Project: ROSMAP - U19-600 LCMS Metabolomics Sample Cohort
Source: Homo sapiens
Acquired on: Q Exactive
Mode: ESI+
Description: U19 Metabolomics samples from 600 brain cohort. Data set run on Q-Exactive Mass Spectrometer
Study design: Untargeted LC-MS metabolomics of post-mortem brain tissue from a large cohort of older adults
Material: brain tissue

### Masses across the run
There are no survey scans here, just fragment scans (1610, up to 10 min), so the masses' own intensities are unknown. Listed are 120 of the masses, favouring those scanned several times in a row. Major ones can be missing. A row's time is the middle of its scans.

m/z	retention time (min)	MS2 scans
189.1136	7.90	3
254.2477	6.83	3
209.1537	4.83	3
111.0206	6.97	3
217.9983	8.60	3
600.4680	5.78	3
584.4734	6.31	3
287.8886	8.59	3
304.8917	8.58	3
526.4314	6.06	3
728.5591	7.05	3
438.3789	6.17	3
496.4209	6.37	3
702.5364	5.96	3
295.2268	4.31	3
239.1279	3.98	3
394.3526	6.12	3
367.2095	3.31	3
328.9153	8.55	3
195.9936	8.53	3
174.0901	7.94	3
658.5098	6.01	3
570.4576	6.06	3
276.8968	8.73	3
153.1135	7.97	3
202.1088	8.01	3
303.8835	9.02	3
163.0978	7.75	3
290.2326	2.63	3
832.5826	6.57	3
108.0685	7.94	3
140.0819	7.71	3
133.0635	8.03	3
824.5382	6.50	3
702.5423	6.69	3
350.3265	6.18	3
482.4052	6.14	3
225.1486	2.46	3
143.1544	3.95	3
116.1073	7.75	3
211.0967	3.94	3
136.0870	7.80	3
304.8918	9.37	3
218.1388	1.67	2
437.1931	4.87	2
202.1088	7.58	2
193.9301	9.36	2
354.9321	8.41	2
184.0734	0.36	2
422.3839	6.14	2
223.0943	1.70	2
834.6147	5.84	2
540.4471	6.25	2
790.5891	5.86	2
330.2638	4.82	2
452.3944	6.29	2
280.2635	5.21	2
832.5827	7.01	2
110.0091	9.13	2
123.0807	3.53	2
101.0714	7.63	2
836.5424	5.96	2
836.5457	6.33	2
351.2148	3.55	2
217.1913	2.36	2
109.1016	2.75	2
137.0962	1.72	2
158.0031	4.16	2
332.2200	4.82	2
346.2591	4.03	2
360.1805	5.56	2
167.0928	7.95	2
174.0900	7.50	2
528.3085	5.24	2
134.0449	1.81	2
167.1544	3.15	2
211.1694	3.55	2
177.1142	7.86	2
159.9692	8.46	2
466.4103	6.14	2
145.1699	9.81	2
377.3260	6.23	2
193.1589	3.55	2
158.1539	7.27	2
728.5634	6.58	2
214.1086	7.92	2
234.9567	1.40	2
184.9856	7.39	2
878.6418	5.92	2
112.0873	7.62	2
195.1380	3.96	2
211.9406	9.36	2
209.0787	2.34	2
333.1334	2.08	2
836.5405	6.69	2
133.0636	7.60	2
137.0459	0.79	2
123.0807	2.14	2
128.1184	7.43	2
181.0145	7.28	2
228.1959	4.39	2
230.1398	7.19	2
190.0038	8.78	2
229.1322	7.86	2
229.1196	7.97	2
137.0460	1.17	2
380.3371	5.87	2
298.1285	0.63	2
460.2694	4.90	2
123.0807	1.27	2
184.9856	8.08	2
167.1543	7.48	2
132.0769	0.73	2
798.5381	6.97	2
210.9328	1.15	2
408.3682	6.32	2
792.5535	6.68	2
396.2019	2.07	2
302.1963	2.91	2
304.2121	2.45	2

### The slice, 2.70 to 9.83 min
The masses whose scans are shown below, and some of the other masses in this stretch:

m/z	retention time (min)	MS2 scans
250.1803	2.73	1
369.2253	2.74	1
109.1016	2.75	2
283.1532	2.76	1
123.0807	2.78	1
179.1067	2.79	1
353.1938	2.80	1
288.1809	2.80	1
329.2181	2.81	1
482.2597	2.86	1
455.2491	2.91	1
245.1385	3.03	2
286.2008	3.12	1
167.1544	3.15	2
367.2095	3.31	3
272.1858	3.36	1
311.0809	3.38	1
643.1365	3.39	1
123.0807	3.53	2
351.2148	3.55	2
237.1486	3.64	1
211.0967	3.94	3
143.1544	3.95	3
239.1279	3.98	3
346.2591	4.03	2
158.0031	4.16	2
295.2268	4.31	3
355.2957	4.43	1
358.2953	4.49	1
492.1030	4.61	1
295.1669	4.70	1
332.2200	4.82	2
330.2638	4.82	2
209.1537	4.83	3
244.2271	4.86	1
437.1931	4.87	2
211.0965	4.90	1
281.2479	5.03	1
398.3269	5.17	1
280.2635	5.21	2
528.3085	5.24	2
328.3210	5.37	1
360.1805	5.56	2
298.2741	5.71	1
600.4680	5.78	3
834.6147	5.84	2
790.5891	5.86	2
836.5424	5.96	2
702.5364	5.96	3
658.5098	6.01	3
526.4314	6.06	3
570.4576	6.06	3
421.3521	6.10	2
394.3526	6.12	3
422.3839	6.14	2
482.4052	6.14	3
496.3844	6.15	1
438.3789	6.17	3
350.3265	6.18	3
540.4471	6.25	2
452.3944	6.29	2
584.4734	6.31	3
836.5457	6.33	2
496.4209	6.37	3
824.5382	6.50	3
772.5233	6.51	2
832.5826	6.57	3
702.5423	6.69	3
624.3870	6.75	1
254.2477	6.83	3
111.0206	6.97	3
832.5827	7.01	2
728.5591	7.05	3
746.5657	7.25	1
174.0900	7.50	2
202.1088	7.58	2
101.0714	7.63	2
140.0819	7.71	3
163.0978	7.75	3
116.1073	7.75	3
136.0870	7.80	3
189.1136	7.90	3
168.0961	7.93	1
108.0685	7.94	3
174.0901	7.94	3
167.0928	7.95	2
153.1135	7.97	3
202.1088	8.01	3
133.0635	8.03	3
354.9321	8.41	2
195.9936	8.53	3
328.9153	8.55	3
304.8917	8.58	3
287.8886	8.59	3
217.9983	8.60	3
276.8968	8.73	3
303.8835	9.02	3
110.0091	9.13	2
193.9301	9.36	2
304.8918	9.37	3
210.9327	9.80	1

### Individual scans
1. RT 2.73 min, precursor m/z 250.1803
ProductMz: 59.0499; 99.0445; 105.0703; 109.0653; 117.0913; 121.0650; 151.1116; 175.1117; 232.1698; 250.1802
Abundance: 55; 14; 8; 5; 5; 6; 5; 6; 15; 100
Ion formula C15H24NO2+; adduct and structure open.
Peak formulas, by exact mass: 59.0499 C3H7O+ loss of C12H17NO; 99.0445 C5H7O2+ loss of C10H17N; 105.0703 C8H9+ loss of C7H15NO2; 109.0653 C7H9O+ loss of C8H15NO; 117.0913 C6H13O2+ loss of C9H11N; 121.0650 C8H9O+ loss of C7H15NO; 151.1116 C10H15O+ loss of C5H9NO; 175.1117 C12H15O+ loss of C3H9NO; 232.1698 C15H22NO+ loss of H2O; 250.1802 C15H24NO2+ precursor

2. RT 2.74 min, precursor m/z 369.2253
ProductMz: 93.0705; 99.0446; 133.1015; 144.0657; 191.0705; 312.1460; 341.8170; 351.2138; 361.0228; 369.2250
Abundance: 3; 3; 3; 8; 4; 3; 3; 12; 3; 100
Best ion formula, uncertain: C18H34NaO6+. A better scan would help confirm this.

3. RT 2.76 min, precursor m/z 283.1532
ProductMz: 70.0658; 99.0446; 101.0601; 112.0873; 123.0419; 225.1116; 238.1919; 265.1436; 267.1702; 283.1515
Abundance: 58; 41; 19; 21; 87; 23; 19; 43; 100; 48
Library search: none. Formula: undetermined. Losses from the precursor: H2O to 265.1436. By mass alone: 112.0873 C5H10N3+, 101.0601 C5H9O2+, 99.0446 C5H7O2+.

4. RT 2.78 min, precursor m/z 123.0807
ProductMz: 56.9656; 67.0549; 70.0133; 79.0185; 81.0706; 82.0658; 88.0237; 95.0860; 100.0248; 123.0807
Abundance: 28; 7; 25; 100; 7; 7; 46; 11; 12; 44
Ion C8H11O+, likely [M+H]+ of C8H10O; structure open.

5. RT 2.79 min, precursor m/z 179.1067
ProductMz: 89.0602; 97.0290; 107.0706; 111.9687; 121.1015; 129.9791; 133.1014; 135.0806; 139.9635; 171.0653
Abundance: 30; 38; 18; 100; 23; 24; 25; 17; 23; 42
Ion C11H15O2+, likely [M+H]+ of C11H14O2; structure open. Some main peaks are unassigned, so the spectrum may be mixed.

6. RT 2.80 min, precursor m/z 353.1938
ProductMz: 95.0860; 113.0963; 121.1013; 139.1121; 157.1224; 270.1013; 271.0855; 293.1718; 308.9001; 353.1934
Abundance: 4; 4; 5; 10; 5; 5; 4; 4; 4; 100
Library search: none. Formula: undetermined. By mass alone: 157.1224 C9H17O2+, 139.1121 C9H15O+, 121.1013 C9H13+, 113.0963 C7H13O+, 95.0860 C7H11+.

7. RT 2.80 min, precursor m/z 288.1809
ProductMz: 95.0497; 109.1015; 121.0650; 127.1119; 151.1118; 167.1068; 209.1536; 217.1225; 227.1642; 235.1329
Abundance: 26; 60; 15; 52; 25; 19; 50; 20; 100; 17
Ion C14H26NO5+, likely [M+NH4]+ of C14H22O5; structure open.
Peak formulas, by exact mass: 95.0497 C6H7O+ loss of C8H19NO4; 109.1015 C8H13+ loss of C6H13NO5; 121.0650 C8H9O+; 127.1119 C8H15O+ loss of C6H11NO4; 151.1118 C10H15O+ loss of C4H11NO4; 167.1068 C10H15O2+ loss of C4H11NO3; 209.1536 C13H21O2+ loss of CH5NO3; 217.1225 C14H17O2+; 227.1642 C13H23O3+ loss of CH3NO2; 235.1329 C14H19O3+ loss of 2 H2O + NH3

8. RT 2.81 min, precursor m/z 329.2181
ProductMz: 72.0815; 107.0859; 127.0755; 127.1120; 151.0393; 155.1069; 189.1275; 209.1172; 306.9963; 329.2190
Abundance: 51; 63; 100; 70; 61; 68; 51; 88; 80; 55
Ion C15H29N4O4+, likely [M+H]+ of C15H28N4O4; structure open. Class: Carboxylic acids and derivatives. A better scan would help confirm this.
Peak formulas, by exact mass: 72.0815 C4H10N+; 107.0859 C8H11+; 127.0755 C7H11O2+; 127.1120 C8H15O+; 151.0393 C8H7O3+; 155.1069 C9H15O2+ loss of C6H14N4O2; 189.1275 C13H17O+; 209.1172 C12H17O3+ loss of C3H12N4O; 329.2190 C15H29N4O4+ precursor

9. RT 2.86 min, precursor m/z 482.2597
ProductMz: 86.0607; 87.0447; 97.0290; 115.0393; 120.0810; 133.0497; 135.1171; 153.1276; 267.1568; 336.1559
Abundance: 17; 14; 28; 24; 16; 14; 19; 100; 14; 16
Ion C21H40NO11+, likely [M+NH4]+ of C21H36O11; structure open. Class: Prenol lipids.
Peak formulas, by exact mass: 87.0447 C4H7O2+; 97.0290 C5H5O2+; 115.0393 C5H7O3+; 133.0497 C5H9O4+; 135.1171 C10H15+; 153.1276 C10H17O+

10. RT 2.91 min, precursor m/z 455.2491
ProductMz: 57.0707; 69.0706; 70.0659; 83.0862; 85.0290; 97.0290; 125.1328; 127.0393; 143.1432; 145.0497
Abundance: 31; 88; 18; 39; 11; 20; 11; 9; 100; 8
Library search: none. Formula: undetermined. By mass alone: 145.0497 C6H9O4+, 143.1432 C9H19O+, 127.0393 C6H7O3+, 125.1328 C9H17+, 97.0290 C5H5O2+, 85.0290 C4H5O2+, 83.0862 C6H11+.

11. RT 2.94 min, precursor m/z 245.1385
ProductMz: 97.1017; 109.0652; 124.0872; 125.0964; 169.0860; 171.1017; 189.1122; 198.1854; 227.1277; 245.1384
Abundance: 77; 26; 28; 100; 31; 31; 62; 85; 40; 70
Ion formula C12H21O5+; adduct and structure open.
Peak formulas, by exact mass: 97.1017 C7H13+ loss of C5H8O5; 109.0652 C7H9O+ loss of C5H12O4; 125.0964 C8H13O+ loss of C4H8O4; 169.0860 C9H13O3+ loss of C3H8O2; 171.1017 C9H15O3+ loss of C3H6O2; 189.1122 C9H17O4+ loss of C3H4O; 227.1277 C12H19O4+ loss of H2O; 245.1384 C12H21O5+ precursor

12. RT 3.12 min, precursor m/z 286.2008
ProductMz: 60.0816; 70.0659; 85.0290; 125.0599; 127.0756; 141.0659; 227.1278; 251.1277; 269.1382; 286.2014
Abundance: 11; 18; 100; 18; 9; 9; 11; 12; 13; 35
acylcarnitine; CAR 8:1; C15H27NO4; [M+H]+.
Peak formulas, by exact mass: 60.0816 C3H10N+; 70.0659 C4H8N+; 85.0290 C4H5O2+; 125.0599 C7H9O2+ loss of C8H19NO2; 127.0756 C7H11O2+ loss of C8H17NO2; 227.1278 C12H19O4+ loss of C3H9N; 286.2014 C15H28NO4+ precursor

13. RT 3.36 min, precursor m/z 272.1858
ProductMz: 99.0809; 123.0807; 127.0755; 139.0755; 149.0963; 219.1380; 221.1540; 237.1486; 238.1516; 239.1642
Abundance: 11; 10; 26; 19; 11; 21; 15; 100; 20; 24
Ion C14H26NO4+, likely [M+NH4]+ of C14H22O4; structure open.
Peak formulas, by exact mass: 99.0809 C6H11O+ loss of C8H15NO3; 123.0807 C8H11O+ loss of C6H15NO3; 127.0755 C7H11O2+ loss of C7H15NO2; 139.0755 C8H11O2+ loss of C6H15NO2; 149.0963 C10H13O+; 219.1380 C14H19O2+ loss of 2 H2O + NH3; 237.1486 C14H21O3+ loss of H2O + NH3

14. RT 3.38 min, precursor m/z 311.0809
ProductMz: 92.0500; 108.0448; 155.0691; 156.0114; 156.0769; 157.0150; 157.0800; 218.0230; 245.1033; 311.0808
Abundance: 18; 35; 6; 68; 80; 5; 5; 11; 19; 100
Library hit: Sulfadimethoxine; C12H14N4O4S; [M+H]+; COc1cc(NS(=O)(=O)c2ccc(N)cc2)nc(OC)n1. The spectrum does not separate it from Sulfadoxine (COc1ncnc(NS(=O)(=O)c2ccc(N)cc2)c1OC).
Peak formulas, by exact mass: 92.0500 C6H6N+; 108.0448 C6H6NO+; 156.0114 C6H6NO2S+ loss of C6H9N3O2; 156.0769 C6H10N3O2+ loss of C6H5NO2S; 218.0230 C6H8N3O4S+ loss of C6H7N; 245.1033 C12H13N4O2+ loss of H2O2S; 311.0808 C12H15N4O4S+ precursor

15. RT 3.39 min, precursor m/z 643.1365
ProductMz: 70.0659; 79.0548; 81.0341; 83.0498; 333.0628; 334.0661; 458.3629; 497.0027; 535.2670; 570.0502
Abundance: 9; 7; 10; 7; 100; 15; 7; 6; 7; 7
Appears at about the same time as scan 14, and the two masses fit one molecule, C12H14N4O4S, as [M+H]+ there and [2M+Na]+ here. The ion is then C24H28N8NaO8S2+.
Peak formulas, by exact mass: 70.0659 C4H8N+; 79.0548 C6H7+; 81.0341 C5H5O+; 83.0498 C5H7O+; 570.0502 C20H17N7NaO8S2+ loss of C4H11N

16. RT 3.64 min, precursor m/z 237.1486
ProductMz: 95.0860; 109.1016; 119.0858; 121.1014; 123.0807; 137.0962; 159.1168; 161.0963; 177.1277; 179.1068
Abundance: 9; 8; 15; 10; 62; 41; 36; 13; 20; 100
Ion formula C14H21O3+; adduct and structure open.
Peak formulas, by exact mass: 95.0860 C7H11+ loss of C7H10O3; 109.1016 C8H13+ loss of C6H8O3; 119.0858 C9H11+ loss of C5H10O3; 121.1014 C9H13+ loss of C5H8O3; 123.0807 C8H11O+ loss of C6H10O2; 137.0962 C9H13O+ loss of C5H8O2; 159.1168 C12H15+ loss of C2H6O3; 161.0963 C11H13O+ loss of C3H8O2; 177.1277 C12H17O+ loss of C2H4O2; 179.1068 C11H15O2+ loss of C3H6O

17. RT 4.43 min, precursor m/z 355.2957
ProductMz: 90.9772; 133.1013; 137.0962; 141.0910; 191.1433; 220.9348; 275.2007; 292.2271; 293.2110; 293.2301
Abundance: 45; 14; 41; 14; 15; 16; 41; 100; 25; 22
Ion formula C20H39N2O3+; adduct and structure open. This ion alone may not settle the call.
Peak formulas, by exact mass: 133.1013 C10H13+; 137.0962 C9H13O+; 141.0910 C8H13O2+; 191.1433 C13H19O+; 292.2271 C18H30NO2+

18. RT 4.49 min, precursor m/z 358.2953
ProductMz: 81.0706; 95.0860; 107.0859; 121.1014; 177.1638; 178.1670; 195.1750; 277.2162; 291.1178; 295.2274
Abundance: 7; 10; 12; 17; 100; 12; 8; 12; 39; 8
Ion C20H40NO4+, likely [M+NH4]+ of C20H36O4; structure open.
Peak formulas, by exact mass: 81.0706 C6H9+; 95.0860 C7H11+; 107.0859 C8H11+; 121.1014 C9H13+; 177.1638 C13H21+; 195.1750 C13H23O+ loss of C7H17NO3; 277.2162 C18H29O2+; 295.2274 C18H31O3+

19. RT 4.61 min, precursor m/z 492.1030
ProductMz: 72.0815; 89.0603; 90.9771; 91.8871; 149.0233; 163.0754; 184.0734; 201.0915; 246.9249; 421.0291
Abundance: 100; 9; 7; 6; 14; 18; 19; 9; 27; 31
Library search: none. Formula: undetermined. By mass alone: 149.0233 C8H5O3+, 89.0603 C4H9O2+.

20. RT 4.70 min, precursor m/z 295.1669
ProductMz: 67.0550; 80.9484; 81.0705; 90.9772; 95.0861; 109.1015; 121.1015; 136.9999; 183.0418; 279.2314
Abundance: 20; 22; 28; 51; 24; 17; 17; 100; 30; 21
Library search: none. Formula: undetermined. By mass alone: 121.1015 C9H13+, 109.1015 C8H13+, 95.0861 C7H11+, 81.0705 C6H9+.

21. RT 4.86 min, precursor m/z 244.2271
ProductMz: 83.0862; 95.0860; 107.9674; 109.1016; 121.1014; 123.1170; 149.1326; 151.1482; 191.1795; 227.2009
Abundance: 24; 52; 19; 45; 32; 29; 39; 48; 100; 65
Ion formula C14H30NO2+; adduct and structure open.
Peak formulas, by exact mass: 83.0862 C6H11+ loss of C8H19NO2; 95.0860 C7H11+; 109.1016 C8H13+; 121.1014 C9H13+; 123.1170 C9H15+; 149.1326 C11H17+; 151.1482 C11H19+; 191.1795 C14H23+ loss of 2 H2O + NH3; 227.2009 C14H27O2+ loss of NH3

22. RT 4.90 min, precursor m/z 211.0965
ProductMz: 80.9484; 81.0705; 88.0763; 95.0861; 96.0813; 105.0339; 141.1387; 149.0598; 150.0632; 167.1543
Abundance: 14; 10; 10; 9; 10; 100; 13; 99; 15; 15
Ion C11H15O4+, likely [M+H]+ of C11H14O4; structure open.
Peak formulas, by exact mass: 81.0705 C6H9+ loss of C5H6O4; 95.0861 C7H11+ loss of C4H4O4; 105.0339 C7H5O+ loss of C4H10O3; 149.0598 C9H9O2+ loss of C2H6O2
Possible structures for C11H14O4 [M+H]+ (probability): 2-(2-Hydroxyethoxy)ethyl benzoate, O=C(OCCOCCO)c1ccccc1: 0.25; something else: 0.75

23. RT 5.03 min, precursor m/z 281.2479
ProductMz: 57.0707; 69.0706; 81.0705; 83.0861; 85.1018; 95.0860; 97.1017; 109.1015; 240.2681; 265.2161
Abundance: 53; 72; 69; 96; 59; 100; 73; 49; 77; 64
Ion formula C18H33O2+; adduct and structure open.
Peak formulas, by exact mass: 57.0707 C4H9+; 69.0706 C5H9+; 81.0705 C6H9+; 83.0861 C6H11+ loss of C12H22O2; 85.1018 C6H13+ loss of C12H20O2; 95.0860 C7H11+ loss of C11H22O2; 97.1017 C7H13+ loss of C11H20O2; 109.1015 C8H13+ loss of C10H20O2; 265.2161 C17H29O2+ loss of CH4

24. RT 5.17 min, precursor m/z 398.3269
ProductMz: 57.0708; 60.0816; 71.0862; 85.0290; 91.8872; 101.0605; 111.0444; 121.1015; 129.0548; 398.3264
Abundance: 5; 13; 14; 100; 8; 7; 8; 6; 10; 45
Ion formula C23H44NO4+; adduct and structure open. Class: Fatty Acyls.
Peak formulas, by exact mass: 57.0708 C4H9+; 60.0816 C3H10N+; 71.0862 C5H11+; 85.0290 C4H5O2+; 101.0605 C5H9O2+; 111.0444 C6H7O2+; 121.1015 C9H13+; 129.0548 C6H9O3+; 398.3264 C23H44NO4+ precursor

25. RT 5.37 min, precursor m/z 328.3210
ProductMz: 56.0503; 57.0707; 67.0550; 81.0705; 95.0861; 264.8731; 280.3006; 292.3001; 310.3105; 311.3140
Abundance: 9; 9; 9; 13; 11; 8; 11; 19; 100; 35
Ion C20H42NO2+, likely [M+H]+ of C20H41NO2; structure open. Class: Organooxygen compounds.
Peak formulas, by exact mass: 56.0503 C3H6N+; 57.0707 C4H9+; 67.0550 C5H7+; 81.0705 C6H9+; 95.0861 C7H11+; 280.3006 C19H38N+ loss of CH4O2; 292.3001 C20H38N+ loss of 2 H2O; 310.3105 C20H40NO+ loss of H2O

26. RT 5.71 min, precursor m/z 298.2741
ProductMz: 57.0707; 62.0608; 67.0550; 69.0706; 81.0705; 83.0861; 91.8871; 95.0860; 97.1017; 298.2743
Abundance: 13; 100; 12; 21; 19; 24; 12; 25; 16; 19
N-acylethanolamine; NAE 16:1; C18H35NO2; [M+H]+.
Peak formulas, by exact mass: 57.0707 C4H9+; 62.0608 C2H8NO+; 67.0550 C5H7+; 69.0706 C5H9+; 81.0705 C6H9+; 83.0861 C6H11+; 95.0860 C7H11+; 97.1017 C7H13+; 298.2743 C18H36NO2+ precursor

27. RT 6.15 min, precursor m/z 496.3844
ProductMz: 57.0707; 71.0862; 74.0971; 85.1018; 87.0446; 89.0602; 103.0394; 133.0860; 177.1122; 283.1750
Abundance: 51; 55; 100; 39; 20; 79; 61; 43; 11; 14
Ion formula C25H54NO8+; adduct and structure open. Class: Carboxylic acids and derivatives.
Peak formulas, by exact mass: 57.0707 C4H9+; 71.0862 C5H11+; 85.1018 C6H13+; 87.0446 C4H7O2+; 89.0602 C4H9O2+; 103.0394 C4H7O3+; 133.0860 C6H13O3+; 177.1122 C8H17O4+

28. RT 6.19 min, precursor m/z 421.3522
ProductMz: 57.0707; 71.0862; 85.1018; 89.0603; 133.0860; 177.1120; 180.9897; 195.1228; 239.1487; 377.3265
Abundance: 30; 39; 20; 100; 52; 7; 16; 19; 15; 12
Level 3: related to the [M+H]+ ion of Laureth-5, CCCCCCCCCCCCOCCOCCOCCOCCOCCO, with +CH2 (+14.0157 Da). That gives C23H48O6 ([M+H]+). The link is tentative.
Peak formulas, by exact mass: 57.0707 C4H9+; 71.0862 C5H11+; 85.1018 C6H13+; 195.1228 C8H19O5+; 239.1487 C10H23O6+ loss of C13H26

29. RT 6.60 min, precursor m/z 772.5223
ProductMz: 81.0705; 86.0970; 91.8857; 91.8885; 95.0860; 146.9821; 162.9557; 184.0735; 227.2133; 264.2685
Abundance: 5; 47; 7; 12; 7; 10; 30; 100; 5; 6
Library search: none. Formula: undetermined. By mass alone: 95.0860 C7H11+, 86.0970 C5H12N+.

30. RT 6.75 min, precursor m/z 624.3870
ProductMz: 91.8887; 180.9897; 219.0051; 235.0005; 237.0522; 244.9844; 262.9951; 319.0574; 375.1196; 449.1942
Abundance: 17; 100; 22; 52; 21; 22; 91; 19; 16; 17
Best ion formula, uncertain: C30H59NO10P+.
Peak formulas, by exact mass: 180.9897 C4H6O6P+; 219.0051 C7H8O6P+; 235.0005 C7H8O7P+; 237.0522 C8H14O6P+; 244.9844 C8H6O7P+; 262.9951 C8H8O8P+

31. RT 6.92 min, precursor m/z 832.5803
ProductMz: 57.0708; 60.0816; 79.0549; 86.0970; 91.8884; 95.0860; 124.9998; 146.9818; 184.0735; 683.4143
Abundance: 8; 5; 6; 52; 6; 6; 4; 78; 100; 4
Best ion formula, uncertain: C46H84NNaO8P+. Class: Glycerophospholipids.
Peak formulas, by exact mass: 57.0708 C4H9+; 60.0816 C3H10N+; 79.0549 C6H7+; 86.0970 C5H12N+; 95.0860 C7H11+; 146.9818 C2H5NaO4P+

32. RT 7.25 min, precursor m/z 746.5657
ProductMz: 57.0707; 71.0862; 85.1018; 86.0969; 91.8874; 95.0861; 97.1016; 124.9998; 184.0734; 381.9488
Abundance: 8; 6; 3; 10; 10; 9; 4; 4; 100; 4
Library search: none. Formula: undetermined. By mass alone: 95.0861 C7H11+, 86.0969 C5H12N+, 71.0862 C5H11+.

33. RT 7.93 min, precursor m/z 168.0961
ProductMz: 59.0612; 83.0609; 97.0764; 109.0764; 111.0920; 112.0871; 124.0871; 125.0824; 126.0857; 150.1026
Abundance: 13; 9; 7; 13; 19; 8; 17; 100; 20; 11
Ion C7H11N4O+, likely [M+H]+ of C7H10N4O; structure open. Class: Organonitrogen compounds. The selected precursor is its M+1 isotope peak.

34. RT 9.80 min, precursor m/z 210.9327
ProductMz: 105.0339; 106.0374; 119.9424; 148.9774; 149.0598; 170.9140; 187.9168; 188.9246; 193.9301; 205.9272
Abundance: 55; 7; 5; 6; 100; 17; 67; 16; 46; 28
Reads as inorganic or metal-containing ion.

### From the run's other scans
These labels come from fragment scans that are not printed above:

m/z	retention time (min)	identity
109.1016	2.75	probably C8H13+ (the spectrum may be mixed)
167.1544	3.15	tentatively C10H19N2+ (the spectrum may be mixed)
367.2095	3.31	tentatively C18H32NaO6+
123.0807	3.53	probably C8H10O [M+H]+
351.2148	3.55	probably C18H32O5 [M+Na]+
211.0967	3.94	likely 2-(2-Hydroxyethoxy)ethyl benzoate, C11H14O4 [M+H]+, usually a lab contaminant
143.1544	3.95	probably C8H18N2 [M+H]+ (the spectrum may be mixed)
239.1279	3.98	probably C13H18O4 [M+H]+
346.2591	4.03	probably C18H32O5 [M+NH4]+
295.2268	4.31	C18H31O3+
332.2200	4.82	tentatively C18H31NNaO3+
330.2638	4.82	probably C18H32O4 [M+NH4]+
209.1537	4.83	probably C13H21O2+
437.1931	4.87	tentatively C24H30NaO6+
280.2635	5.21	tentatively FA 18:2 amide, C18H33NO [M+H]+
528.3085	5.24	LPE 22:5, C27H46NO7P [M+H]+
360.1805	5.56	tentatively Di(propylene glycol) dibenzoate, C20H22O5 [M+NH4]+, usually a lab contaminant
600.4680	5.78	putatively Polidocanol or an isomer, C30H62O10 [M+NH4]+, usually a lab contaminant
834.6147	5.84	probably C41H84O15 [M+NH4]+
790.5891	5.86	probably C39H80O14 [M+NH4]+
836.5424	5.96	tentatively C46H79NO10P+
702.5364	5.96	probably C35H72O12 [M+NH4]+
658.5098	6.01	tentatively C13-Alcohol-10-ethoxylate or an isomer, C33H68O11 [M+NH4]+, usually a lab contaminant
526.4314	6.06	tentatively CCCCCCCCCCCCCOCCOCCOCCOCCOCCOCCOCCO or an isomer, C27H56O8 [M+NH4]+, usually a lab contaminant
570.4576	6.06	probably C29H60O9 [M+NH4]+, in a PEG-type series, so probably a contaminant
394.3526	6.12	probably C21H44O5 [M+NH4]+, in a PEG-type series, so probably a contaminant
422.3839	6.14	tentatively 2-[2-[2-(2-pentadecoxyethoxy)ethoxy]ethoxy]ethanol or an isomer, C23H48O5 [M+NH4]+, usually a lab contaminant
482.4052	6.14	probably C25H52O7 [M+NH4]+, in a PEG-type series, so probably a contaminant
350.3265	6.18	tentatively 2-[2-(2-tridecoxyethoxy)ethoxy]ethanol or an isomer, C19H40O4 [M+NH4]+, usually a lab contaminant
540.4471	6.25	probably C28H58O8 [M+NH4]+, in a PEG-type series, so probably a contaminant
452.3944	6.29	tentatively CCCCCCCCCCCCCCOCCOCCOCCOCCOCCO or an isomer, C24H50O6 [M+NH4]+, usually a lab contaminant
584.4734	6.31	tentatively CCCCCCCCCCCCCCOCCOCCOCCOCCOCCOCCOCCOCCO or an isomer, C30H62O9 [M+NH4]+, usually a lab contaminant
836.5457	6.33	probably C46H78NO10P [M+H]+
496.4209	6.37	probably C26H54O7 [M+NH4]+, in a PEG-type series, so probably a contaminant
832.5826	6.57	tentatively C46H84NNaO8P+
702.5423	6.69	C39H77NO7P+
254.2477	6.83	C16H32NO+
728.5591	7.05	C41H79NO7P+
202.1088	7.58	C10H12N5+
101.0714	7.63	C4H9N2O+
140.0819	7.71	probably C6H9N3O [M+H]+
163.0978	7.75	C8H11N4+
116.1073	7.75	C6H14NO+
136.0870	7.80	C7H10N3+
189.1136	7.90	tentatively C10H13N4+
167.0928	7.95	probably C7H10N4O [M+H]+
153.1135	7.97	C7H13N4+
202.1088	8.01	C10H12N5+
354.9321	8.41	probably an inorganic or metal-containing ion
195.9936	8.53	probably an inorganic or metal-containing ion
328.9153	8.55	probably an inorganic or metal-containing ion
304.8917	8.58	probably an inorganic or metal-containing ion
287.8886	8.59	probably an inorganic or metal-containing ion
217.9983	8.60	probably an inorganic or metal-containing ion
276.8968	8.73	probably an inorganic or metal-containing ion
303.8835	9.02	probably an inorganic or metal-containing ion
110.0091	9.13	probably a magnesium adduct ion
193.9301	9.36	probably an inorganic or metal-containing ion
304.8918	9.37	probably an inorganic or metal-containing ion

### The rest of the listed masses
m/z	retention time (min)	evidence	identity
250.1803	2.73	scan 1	C15H24NO2+
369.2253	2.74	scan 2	tentatively C18H34NaO6+
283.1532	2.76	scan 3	unknown
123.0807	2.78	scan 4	probably C8H10O [M+H]+
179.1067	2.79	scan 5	probably C11H14O2 [M+H]+ (the spectrum may be mixed)
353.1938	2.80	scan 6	unknown
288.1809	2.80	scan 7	probably C14H22O5 [M+NH4]+
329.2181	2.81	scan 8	probably C15H28N4O4 [M+H]+
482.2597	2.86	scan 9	probably C21H36O11 [M+NH4]+
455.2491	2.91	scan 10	unknown
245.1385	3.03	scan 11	C12H21O5+
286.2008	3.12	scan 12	CAR 8:1, C15H27NO4 [M+H]+
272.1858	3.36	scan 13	probably C14H22O4 [M+NH4]+
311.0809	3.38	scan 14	putatively Sulfadimethoxine or an isomer, C12H14N4O4S [M+H]+, often an added standard
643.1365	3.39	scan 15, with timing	probably [2M+Na]+ of the molecule that gives 311.0809 (putatively Sulfadimethoxine or an isomer), often an added standard
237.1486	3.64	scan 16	C14H21O3+
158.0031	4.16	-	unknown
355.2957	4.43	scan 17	probably C20H39N2O3+
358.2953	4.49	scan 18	probably C20H36O4 [M+NH4]+
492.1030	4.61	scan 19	unknown
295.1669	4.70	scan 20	unknown
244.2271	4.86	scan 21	C14H30NO2+
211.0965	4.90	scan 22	probably C11H14O4 [M+H]+
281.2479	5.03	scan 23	C18H33O2+
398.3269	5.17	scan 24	C23H44NO4+
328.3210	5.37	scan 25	probably C20H41NO2 [M+H]+
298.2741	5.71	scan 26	NAE 16:1, C18H35NO2 [M+H]+
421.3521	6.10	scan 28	probably C23H48O6 [M+H]+
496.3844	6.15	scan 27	C25H54NO8+
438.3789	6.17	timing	probably [M+NH4]+ of the molecule that gives 421.3521 (C23H48O6)
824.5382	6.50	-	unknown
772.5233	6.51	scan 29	unknown
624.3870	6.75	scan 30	tentatively C30H59NO10P+
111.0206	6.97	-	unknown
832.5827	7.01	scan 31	tentatively C46H84NNaO8P+
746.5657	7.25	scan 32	unknown
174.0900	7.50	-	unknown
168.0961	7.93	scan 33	perhaps an isotope peak of C7H11N4O+
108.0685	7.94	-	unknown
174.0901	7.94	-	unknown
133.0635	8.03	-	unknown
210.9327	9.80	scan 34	probably an inorganic or metal-containing ion

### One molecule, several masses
- At 3.38 min, 2 masses probably come from one molecule, putatively Sulfadimethoxine or an isomer (C12H14N4O4S), often an added standard: 311.0809 [M+H]+ and 643.1365 [2M+Na]+.
- At 6.10 min, 2 masses probably come from one molecule, C23H48O6: 421.3521 [M+H]+ and 438.3789 [M+NH4]+.